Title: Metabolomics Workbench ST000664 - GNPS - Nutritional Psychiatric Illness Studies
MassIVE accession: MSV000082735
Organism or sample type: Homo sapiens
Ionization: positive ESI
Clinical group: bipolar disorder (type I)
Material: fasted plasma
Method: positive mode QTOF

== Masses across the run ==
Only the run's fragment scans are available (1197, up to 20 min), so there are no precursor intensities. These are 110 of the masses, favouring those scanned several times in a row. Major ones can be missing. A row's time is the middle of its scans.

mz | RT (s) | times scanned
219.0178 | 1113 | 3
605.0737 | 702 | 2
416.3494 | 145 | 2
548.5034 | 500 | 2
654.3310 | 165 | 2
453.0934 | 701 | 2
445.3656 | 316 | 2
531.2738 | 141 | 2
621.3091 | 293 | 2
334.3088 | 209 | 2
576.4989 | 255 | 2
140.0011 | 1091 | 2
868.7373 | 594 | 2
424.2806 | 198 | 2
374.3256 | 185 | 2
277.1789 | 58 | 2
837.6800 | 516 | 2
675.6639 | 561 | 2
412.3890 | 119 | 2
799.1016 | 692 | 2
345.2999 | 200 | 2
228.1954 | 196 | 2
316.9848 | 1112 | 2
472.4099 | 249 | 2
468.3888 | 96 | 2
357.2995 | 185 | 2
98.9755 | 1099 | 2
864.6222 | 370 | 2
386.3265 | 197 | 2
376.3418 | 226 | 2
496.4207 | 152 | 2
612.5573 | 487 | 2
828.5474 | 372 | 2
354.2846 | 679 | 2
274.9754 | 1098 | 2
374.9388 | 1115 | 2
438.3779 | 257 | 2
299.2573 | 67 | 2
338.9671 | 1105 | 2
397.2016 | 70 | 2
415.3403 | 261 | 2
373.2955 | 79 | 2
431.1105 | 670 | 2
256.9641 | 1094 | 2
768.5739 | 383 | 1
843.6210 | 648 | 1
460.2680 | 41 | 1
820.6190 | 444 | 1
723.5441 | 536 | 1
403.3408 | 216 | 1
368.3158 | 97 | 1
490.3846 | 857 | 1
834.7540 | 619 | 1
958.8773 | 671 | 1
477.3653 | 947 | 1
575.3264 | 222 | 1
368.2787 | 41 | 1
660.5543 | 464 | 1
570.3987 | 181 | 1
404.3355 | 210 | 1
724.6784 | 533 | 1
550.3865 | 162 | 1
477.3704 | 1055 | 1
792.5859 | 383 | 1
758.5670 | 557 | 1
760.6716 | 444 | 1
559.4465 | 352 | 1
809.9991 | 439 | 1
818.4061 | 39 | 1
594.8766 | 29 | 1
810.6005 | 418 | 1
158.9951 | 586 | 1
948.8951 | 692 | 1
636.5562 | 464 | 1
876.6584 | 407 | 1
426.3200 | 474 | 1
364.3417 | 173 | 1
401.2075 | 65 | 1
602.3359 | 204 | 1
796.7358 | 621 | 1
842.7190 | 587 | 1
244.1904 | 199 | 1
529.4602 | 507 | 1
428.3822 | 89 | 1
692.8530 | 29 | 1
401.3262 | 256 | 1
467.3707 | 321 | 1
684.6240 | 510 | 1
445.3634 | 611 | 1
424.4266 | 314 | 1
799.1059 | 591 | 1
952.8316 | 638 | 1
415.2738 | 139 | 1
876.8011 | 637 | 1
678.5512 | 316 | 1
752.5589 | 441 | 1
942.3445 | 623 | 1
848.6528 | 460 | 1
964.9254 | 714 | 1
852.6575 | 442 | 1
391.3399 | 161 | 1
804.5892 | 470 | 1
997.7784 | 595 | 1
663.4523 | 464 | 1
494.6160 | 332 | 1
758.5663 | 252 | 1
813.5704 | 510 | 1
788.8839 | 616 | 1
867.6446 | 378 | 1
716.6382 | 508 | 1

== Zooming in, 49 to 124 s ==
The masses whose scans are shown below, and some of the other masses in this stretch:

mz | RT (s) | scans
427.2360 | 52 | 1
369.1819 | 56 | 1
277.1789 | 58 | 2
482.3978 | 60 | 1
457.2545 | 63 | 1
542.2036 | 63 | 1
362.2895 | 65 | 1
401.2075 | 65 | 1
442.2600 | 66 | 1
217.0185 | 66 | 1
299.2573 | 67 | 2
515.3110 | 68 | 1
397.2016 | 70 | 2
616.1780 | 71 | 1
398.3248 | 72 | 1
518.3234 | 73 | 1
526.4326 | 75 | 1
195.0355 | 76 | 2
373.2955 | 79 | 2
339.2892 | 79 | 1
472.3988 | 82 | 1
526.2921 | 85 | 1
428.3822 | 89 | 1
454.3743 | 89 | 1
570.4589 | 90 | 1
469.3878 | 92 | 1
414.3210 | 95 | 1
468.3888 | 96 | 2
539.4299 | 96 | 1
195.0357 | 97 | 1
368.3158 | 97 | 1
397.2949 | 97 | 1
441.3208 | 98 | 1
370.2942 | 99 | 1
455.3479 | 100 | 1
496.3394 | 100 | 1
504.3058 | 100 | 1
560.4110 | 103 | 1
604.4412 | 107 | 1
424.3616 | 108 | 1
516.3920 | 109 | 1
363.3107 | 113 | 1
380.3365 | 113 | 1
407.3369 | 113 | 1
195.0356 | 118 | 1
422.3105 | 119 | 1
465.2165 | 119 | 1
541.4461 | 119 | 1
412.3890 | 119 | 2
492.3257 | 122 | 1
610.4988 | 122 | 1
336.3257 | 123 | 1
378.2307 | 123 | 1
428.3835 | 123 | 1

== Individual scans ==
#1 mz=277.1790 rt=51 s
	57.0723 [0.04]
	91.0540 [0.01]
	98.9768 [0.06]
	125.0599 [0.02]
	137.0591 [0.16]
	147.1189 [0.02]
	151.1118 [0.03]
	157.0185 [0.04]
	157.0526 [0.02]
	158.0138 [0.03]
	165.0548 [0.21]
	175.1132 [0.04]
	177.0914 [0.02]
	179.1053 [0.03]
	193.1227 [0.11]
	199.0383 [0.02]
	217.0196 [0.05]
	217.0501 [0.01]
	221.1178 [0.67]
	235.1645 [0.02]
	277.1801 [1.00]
C17H25O3+; most likely C17H24O3 as [M+H]+. No structure assigned.
Peaks: 137.0591 C8H9O2+ (C9H16O lost); 151.1118 C10H15O+ (C7H10O2 lost); 165.0548 C9H9O3+ (C8H16 lost); 193.1227 C12H17O2+ (C5H8O lost); 221.1178 C13H17O3+ (C4H8 lost); 277.1801 precursor

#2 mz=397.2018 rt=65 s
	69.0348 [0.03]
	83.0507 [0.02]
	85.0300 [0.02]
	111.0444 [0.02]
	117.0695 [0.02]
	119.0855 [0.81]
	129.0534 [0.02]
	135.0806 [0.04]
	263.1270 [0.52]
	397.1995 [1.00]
The ion is C24H29O5+.
Structure candidates for C24H30O6 [M+H-H2O]+, most likely first: 0.21 Dimethyldibenzylidene sorbitol, Cc1ccc(C2OC3COC(c4ccc(C)c(C)c4)OC3C(C(O)CO)O2)cc1C; 0.04 Cc1ccc(C)c(C2OC3COC(c4cc(C)ccc4C)OC3C(C(O)CO)O2)c1; 0.75 none of these
Peaks: 119.0855 C9H11+; 135.0806 C9H11O+; 263.1270 C15H19O4+ (C9H10O lost); 397.1995 precursor

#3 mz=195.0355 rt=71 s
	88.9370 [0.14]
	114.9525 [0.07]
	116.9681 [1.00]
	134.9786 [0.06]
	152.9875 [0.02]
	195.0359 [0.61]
Reads as inorganic or metal-containing ion.

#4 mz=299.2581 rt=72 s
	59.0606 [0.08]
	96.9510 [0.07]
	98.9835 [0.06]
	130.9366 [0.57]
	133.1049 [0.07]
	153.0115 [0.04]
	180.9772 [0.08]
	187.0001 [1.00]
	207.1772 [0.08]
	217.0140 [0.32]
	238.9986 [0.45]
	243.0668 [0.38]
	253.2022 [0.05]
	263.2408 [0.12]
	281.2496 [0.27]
Tentative composition C18H35O3+. Much of the strong signal is not assigned to this ion.

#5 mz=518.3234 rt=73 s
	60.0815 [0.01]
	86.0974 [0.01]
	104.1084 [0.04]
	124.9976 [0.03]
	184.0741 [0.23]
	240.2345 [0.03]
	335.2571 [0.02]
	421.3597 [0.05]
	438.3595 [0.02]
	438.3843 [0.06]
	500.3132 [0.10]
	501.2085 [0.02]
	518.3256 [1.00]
Lipid: LPC 18:3 (C26H48NO7P, [M+H]+).
Peaks: 184.0741 C5H15NO4P+; 335.2571 C21H35O3+ (C5H14NO4P lost); 438.3595 C26H48NO4+ (HPO3 lost); 500.3132 C26H47NO6P+ (H2O lost); 518.3256 precursor

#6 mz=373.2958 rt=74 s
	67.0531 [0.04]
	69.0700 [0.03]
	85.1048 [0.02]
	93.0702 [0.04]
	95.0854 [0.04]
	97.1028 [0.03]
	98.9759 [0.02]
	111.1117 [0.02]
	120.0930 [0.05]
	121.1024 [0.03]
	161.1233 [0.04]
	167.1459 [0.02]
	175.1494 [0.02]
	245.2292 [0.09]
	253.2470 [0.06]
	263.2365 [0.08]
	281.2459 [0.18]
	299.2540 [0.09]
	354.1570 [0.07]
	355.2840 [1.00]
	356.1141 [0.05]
A weak lead: MG 18:1;O, C21H40O5, [M+H]+.
Peaks: 67.0531 C5H7+; 263.2365 C18H31O+; 281.2459 C18H33O2+ (C3H8O3 lost); 355.2840 C21H39O4+ (H2O lost)

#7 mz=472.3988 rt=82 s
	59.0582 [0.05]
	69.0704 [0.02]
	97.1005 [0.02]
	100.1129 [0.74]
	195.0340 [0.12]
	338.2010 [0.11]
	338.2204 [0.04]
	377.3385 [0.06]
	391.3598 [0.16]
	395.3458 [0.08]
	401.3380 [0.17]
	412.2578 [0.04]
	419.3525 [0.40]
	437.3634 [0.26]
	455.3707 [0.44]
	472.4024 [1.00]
The ion is C27H54NO5+.
Peaks: 391.3598 C26H47O2+; 419.3525 C27H47O3+ (2 H2O + NH3 lost); 437.3634 C27H49O4+ (H2O + NH3 lost); 455.3707 C27H51O5+ (NH3 lost); 472.4024 precursor

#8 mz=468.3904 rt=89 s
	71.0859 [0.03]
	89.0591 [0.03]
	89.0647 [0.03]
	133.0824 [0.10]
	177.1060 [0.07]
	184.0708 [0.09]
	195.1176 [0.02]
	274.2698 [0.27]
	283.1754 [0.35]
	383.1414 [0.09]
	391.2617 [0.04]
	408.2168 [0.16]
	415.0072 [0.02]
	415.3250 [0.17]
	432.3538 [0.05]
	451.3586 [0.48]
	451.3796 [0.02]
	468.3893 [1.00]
Tentative composition C24H54NO7+. The call may need more than this one scan.

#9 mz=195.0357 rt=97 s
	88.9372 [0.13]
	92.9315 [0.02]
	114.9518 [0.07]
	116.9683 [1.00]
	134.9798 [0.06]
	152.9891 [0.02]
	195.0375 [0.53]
Reads as inorganic or metal-containing ion.

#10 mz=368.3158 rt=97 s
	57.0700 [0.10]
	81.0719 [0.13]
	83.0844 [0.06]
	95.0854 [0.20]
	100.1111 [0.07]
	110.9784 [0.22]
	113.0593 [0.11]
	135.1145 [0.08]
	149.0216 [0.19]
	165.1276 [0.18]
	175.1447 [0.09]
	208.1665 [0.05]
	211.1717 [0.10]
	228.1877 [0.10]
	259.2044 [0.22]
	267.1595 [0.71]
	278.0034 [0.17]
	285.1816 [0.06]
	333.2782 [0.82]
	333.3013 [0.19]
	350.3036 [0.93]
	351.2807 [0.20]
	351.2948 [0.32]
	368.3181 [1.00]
The ion is C22H42NO3+.
Structure candidates for C22H38O3 [M+NH4]+, most likely first: 0.08 3,4-Dimethyl-5-pentyl-2-furanundecanoic acid, CCCCCc1oc(CCCCCCCCCCC(=O)O)c(C)c1C; 0.03 CC(O)C1(O)CC2C3CCC4(C)CC(O)CCC4(C)C3CCC2(C)C1; 0.89 none of these
Peaks: 57.0700 C4H9+; 83.0844 C6H11+; 95.0854 C7H11+; 100.1111 C6H14N+; 113.0593 C6H9O2+; 165.1276 C11H17O+; 333.2782 C22H37O2+ (H2O + NH3 lost); 333.3013 C22H39NO+•; 350.3036 C22H40NO2+ (H2O lost); 368.3181 precursor

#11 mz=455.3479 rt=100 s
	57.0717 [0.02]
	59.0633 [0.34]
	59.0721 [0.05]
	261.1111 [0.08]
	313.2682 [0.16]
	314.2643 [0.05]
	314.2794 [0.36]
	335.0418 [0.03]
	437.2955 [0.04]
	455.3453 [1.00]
Tentative composition C25H47N2O5+. This ion alone may not settle the call.

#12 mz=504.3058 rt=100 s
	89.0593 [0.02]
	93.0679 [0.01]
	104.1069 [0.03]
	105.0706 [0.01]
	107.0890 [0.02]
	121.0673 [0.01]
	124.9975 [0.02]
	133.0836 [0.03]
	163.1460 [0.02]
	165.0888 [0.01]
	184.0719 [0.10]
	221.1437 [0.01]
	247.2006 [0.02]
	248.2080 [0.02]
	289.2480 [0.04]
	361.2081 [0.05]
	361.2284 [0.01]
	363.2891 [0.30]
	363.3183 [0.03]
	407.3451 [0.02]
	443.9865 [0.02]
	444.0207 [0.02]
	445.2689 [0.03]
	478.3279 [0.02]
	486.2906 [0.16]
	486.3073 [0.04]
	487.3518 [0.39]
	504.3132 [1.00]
Formula only (level 4): ion C25H47NO7P+; adduct uncertain.
Peaks: 104.1069 C5H14NO+; 184.0719 C5H15NO4P+; 363.2891 C23H39O3+ (C2H8NO4P lost); 445.2689 C23H42O6P+ (C2H5NO lost); 504.3132 precursor

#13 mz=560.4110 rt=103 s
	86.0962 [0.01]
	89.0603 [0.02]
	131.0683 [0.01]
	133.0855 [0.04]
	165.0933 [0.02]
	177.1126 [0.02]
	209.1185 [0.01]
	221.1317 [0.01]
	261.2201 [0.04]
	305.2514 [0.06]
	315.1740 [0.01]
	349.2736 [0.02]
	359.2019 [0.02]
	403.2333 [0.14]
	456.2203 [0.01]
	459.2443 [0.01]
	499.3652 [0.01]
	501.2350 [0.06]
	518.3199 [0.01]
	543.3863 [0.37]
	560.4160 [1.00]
C30H58NO8+; most likely C30H54O8 as [M+NH4]+. No structure assigned.
Structure candidates for C30H54O8 [M+NH4]+, most likely first: 0.11 CCCCCCCCCCc1ccc(OCCOCCOCCOCCOCCOCCOCCO)cc1 (in silico); 0.04 CCCCCCCC(C)(C)c1ccc(OCCOCCOCCOCCOCCOCCOCCO)cc1 (in silico); 0.85 none of these
Peaks: 261.2201 C18H29O+; 403.2333 C20H35O8+ (C10H23N lost); 543.3863 C30H55O8+ (NH3 lost); 560.4160 precursor

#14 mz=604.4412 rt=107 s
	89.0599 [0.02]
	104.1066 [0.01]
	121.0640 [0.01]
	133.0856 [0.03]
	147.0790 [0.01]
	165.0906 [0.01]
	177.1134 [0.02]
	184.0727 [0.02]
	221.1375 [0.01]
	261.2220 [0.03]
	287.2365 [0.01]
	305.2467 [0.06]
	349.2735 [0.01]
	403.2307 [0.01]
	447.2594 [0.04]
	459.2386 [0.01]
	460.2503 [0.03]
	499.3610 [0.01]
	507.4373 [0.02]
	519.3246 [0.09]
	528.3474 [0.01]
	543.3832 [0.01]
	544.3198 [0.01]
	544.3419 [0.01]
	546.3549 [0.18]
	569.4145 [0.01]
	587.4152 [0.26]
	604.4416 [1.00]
Tentative composition C32H62NO9+.
Structure candidates for C32H58O9 [M+NH4]+, most likely first: 0.17 CCCCCCCCCCc1ccc(OCCOCCOCCOCCOCCOCCOCCOCCO)cc1 (in silico); 0.83 none of these
Peaks: 165.0906 C10H13O2+; 261.2220 C18H29O+; 305.2467 C20H33O2+; 447.2594 C22H39O9+ (C10H23N lost); 587.4152 C32H59O9+ (NH3 lost); 604.4416 precursor

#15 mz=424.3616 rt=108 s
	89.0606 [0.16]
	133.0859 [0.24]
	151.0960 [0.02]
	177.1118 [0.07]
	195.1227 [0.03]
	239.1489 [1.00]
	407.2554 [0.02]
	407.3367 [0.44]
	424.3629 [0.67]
Likely Laureth-5, CCCCCCCCCCCCOCCOCCOCCOCCOCCO or a close isomer (C22H46O6, [M+NH4]+).
Peaks: 239.1489 C10H23O6+ (C12H27N lost); 407.3367 C22H47O6+ (NH3 lost); 424.3629 precursor

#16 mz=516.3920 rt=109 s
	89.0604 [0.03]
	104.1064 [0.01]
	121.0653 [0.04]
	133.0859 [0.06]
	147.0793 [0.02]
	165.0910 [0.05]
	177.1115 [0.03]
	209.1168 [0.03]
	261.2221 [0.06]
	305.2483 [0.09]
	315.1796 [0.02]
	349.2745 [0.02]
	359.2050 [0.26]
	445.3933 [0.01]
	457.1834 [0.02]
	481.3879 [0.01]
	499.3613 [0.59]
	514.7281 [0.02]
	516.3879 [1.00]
C28H54NO7+; most likely C28H50O7 as [M+NH4]+. No structure assigned.
Structure candidates for C28H50O7 [M+NH4]+, most likely first: 0.19 CCCCCCCCCCc1ccc(OCCOCCOCCOCCOCCOCCO)cc1; 0.81 none of these
Peaks: 121.0653 C8H9O+; 165.0910 C10H13O2+; 209.1168 C12H17O3+; 261.2221 C18H29O+; 359.2050 C18H31O7+ (C10H23N lost); 499.3613 C28H51O7+ (NH3 lost); 516.3879 precursor

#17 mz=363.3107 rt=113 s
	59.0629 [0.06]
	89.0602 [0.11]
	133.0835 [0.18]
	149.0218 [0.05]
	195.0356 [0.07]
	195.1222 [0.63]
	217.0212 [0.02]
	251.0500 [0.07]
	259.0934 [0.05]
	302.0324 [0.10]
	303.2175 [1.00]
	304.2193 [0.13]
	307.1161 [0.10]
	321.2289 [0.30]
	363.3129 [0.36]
Tentative composition C20H43O5+. A better scan would help confirm this.

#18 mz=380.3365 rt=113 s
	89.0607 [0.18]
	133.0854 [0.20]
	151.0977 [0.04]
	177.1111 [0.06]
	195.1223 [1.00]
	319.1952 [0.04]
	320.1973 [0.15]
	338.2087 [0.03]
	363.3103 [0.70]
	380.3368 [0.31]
Likely 3,6,9,12-Tetraoxatetracosan-1-ol, CCCCCCCCCCCCOCCOCCOCCOCCO or a close isomer (C20H42O5, [M+NH4]+).
Peaks: 195.1223 C8H19O5+ (C12H27N lost); 363.3103 C20H43O5+ (NH3 lost); 380.3368 precursor

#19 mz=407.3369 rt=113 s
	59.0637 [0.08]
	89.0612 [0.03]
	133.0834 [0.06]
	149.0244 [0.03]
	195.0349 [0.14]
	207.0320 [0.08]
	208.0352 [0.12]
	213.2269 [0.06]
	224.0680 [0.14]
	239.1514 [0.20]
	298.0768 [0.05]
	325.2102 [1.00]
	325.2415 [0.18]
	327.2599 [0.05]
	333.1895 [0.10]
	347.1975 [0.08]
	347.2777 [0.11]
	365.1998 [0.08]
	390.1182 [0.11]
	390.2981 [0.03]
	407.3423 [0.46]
Appears at about the same time as scan 15, and the two masses fit one molecule, C22H46O6, as [M+NH4]+ there and [M+H]+ here. That would make the ion C22H47O6+.

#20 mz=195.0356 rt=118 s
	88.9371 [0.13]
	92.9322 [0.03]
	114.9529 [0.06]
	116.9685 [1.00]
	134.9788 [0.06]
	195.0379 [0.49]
Reads as inorganic or metal-containing ion.

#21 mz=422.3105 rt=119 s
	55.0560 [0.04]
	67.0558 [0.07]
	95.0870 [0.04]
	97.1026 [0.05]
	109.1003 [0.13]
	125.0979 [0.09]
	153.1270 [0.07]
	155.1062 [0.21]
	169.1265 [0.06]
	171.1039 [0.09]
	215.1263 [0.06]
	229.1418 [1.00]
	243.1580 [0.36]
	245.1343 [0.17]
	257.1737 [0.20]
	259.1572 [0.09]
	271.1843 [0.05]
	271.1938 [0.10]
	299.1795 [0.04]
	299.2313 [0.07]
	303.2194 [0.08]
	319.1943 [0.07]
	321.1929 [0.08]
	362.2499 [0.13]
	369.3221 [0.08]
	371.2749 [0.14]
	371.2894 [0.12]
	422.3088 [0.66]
Tentative composition C21H44NO7+. This ion alone may not settle the call.
Peaks: 109.1003 C8H13+; 153.1270 C10H17O+; 155.1062 C9H15O2+; 215.1263 C11H19O4+; 229.1418 C12H21O4+; 321.1929 C15H29O7+ (C6H15N lost); 422.3088 precursor

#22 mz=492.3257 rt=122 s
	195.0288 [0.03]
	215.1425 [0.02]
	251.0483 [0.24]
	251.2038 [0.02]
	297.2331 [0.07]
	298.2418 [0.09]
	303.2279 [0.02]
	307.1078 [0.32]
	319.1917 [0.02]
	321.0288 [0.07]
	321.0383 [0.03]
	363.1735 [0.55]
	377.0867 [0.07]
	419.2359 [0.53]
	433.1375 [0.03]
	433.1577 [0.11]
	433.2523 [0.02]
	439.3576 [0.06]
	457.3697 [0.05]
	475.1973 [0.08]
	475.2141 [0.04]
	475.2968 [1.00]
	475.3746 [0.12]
C28H47NO4P+; most likely C28H43O4P as [M+NH4]+. No structure assigned.
Structure candidates for C28H43O4P [M+NH4]+, most likely first: 0.31 bis(2,4-ditert-butylphenyl) hydrogen phosphate, CC(C)(C)c1ccc(OP(=O)(O)Oc2ccc(C(C)(C)C)cc2C(C)(C)C)c(C(C)(C)C)c1; 0.05 bis(2,3-ditert-butylphenyl) hydrogen phosphate, CC(C)(C)c1cccc(OP(=O)(O)Oc2cccc(C(C)(C)C)c2C(C)(C)C)c1C(C)(C)C; 0.04 bis(2,6-ditert-butylphenyl) hydrogen phosphate, CC(C)(C)c1cccc(C(C)(C)C)c1OP(=O)(O)Oc1c(C(C)(C)C)cccc1C(C)(C)C; 0.60 none of these
Peaks: 307.1078 C16H20O4P+ (C12H27N lost); 363.1735 C20H28O4P+ (C8H19N lost); 419.2359 C24H36O4P+ (C4H11N lost); 475.2968 C28H44O4P+ (NH3 lost)

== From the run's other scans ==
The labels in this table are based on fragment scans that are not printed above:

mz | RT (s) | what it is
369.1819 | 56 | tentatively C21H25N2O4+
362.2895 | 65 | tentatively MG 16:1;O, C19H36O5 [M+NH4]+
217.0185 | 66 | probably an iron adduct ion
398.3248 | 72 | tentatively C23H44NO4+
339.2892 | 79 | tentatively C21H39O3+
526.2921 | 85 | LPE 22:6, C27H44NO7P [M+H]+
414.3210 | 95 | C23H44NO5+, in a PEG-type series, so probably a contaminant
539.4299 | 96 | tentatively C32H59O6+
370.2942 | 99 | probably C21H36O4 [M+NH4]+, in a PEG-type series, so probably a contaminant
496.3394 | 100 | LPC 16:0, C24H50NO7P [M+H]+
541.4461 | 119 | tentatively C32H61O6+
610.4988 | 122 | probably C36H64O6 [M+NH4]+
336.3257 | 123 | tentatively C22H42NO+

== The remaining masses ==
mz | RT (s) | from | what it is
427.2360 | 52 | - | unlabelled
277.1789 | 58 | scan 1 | probably C17H24O3 [M+H]+
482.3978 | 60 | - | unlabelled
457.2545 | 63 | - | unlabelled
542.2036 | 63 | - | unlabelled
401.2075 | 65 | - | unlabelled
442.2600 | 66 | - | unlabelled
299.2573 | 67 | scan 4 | tentatively C18H35O3+ (the spectrum may be mixed)
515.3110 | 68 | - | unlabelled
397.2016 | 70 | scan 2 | C24H29O5+
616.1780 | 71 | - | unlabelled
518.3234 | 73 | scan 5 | LPC 18:3, C26H48NO7P [M+H]+
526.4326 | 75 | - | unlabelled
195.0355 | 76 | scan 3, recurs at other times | probably an inorganic or metal-containing ion (perhaps background, or a peak's tail)
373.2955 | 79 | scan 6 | tentatively MG 18:1;O, C21H40O5 [M+H]+
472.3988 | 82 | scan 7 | C27H54NO5+
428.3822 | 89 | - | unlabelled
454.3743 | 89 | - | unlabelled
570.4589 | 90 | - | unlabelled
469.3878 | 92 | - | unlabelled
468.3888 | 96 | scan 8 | tentatively C24H54NO7+
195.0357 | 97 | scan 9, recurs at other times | probably an inorganic or metal-containing ion (perhaps background, or a peak's tail)
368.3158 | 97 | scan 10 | C22H42NO3+
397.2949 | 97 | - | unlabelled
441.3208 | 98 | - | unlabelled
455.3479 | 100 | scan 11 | tentatively C25H47N2O5+
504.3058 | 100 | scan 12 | C25H47NO7P+
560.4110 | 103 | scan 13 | probably C30H54O8 [M+NH4]+
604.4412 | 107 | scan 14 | tentatively C32H62NO9+
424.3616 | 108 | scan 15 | likely Laureth-5 or an isomer, C22H46O6 [M+NH4]+, usually a lab contaminant
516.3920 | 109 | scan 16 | probably C28H50O7 [M+NH4]+
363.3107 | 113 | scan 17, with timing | probably [M+H]+ of the molecule that gives 380.3365 (likely 3,6,9,12-Tetraoxatetracosan-1-ol or an isomer), usually a lab contaminant
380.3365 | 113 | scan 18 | likely 3,6,9,12-Tetraoxatetracosan-1-ol or an isomer, C20H42O5 [M+NH4]+, usually a lab contaminant
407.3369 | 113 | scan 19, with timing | probably [M+H]+ of the molecule that gives 424.3616 (likely Laureth-5 or an isomer), usually a lab contaminant
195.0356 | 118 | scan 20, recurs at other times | probably an inorganic or metal-containing ion (perhaps background, or a peak's tail)
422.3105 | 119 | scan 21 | tentatively C21H44NO7+
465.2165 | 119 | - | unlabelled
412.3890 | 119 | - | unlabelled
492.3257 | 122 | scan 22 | probably C28H43O4P [M+NH4]+
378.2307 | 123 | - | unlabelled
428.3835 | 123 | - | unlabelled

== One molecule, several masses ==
- At 108 s, 2 masses probably come from one molecule, likely Laureth-5 or an isomer (C22H46O6), usually a lab contaminant: 424.3616 [M+NH4]+ and 407.3369 [M+H]+.
- At 113 s, 2 masses probably come from one molecule, likely 3,6,9,12-Tetraoxatetracosan-1-ol or an isomer (C20H42O5), usually a lab contaminant: 380.3365 [M+NH4]+ and 363.3107 [M+H]+.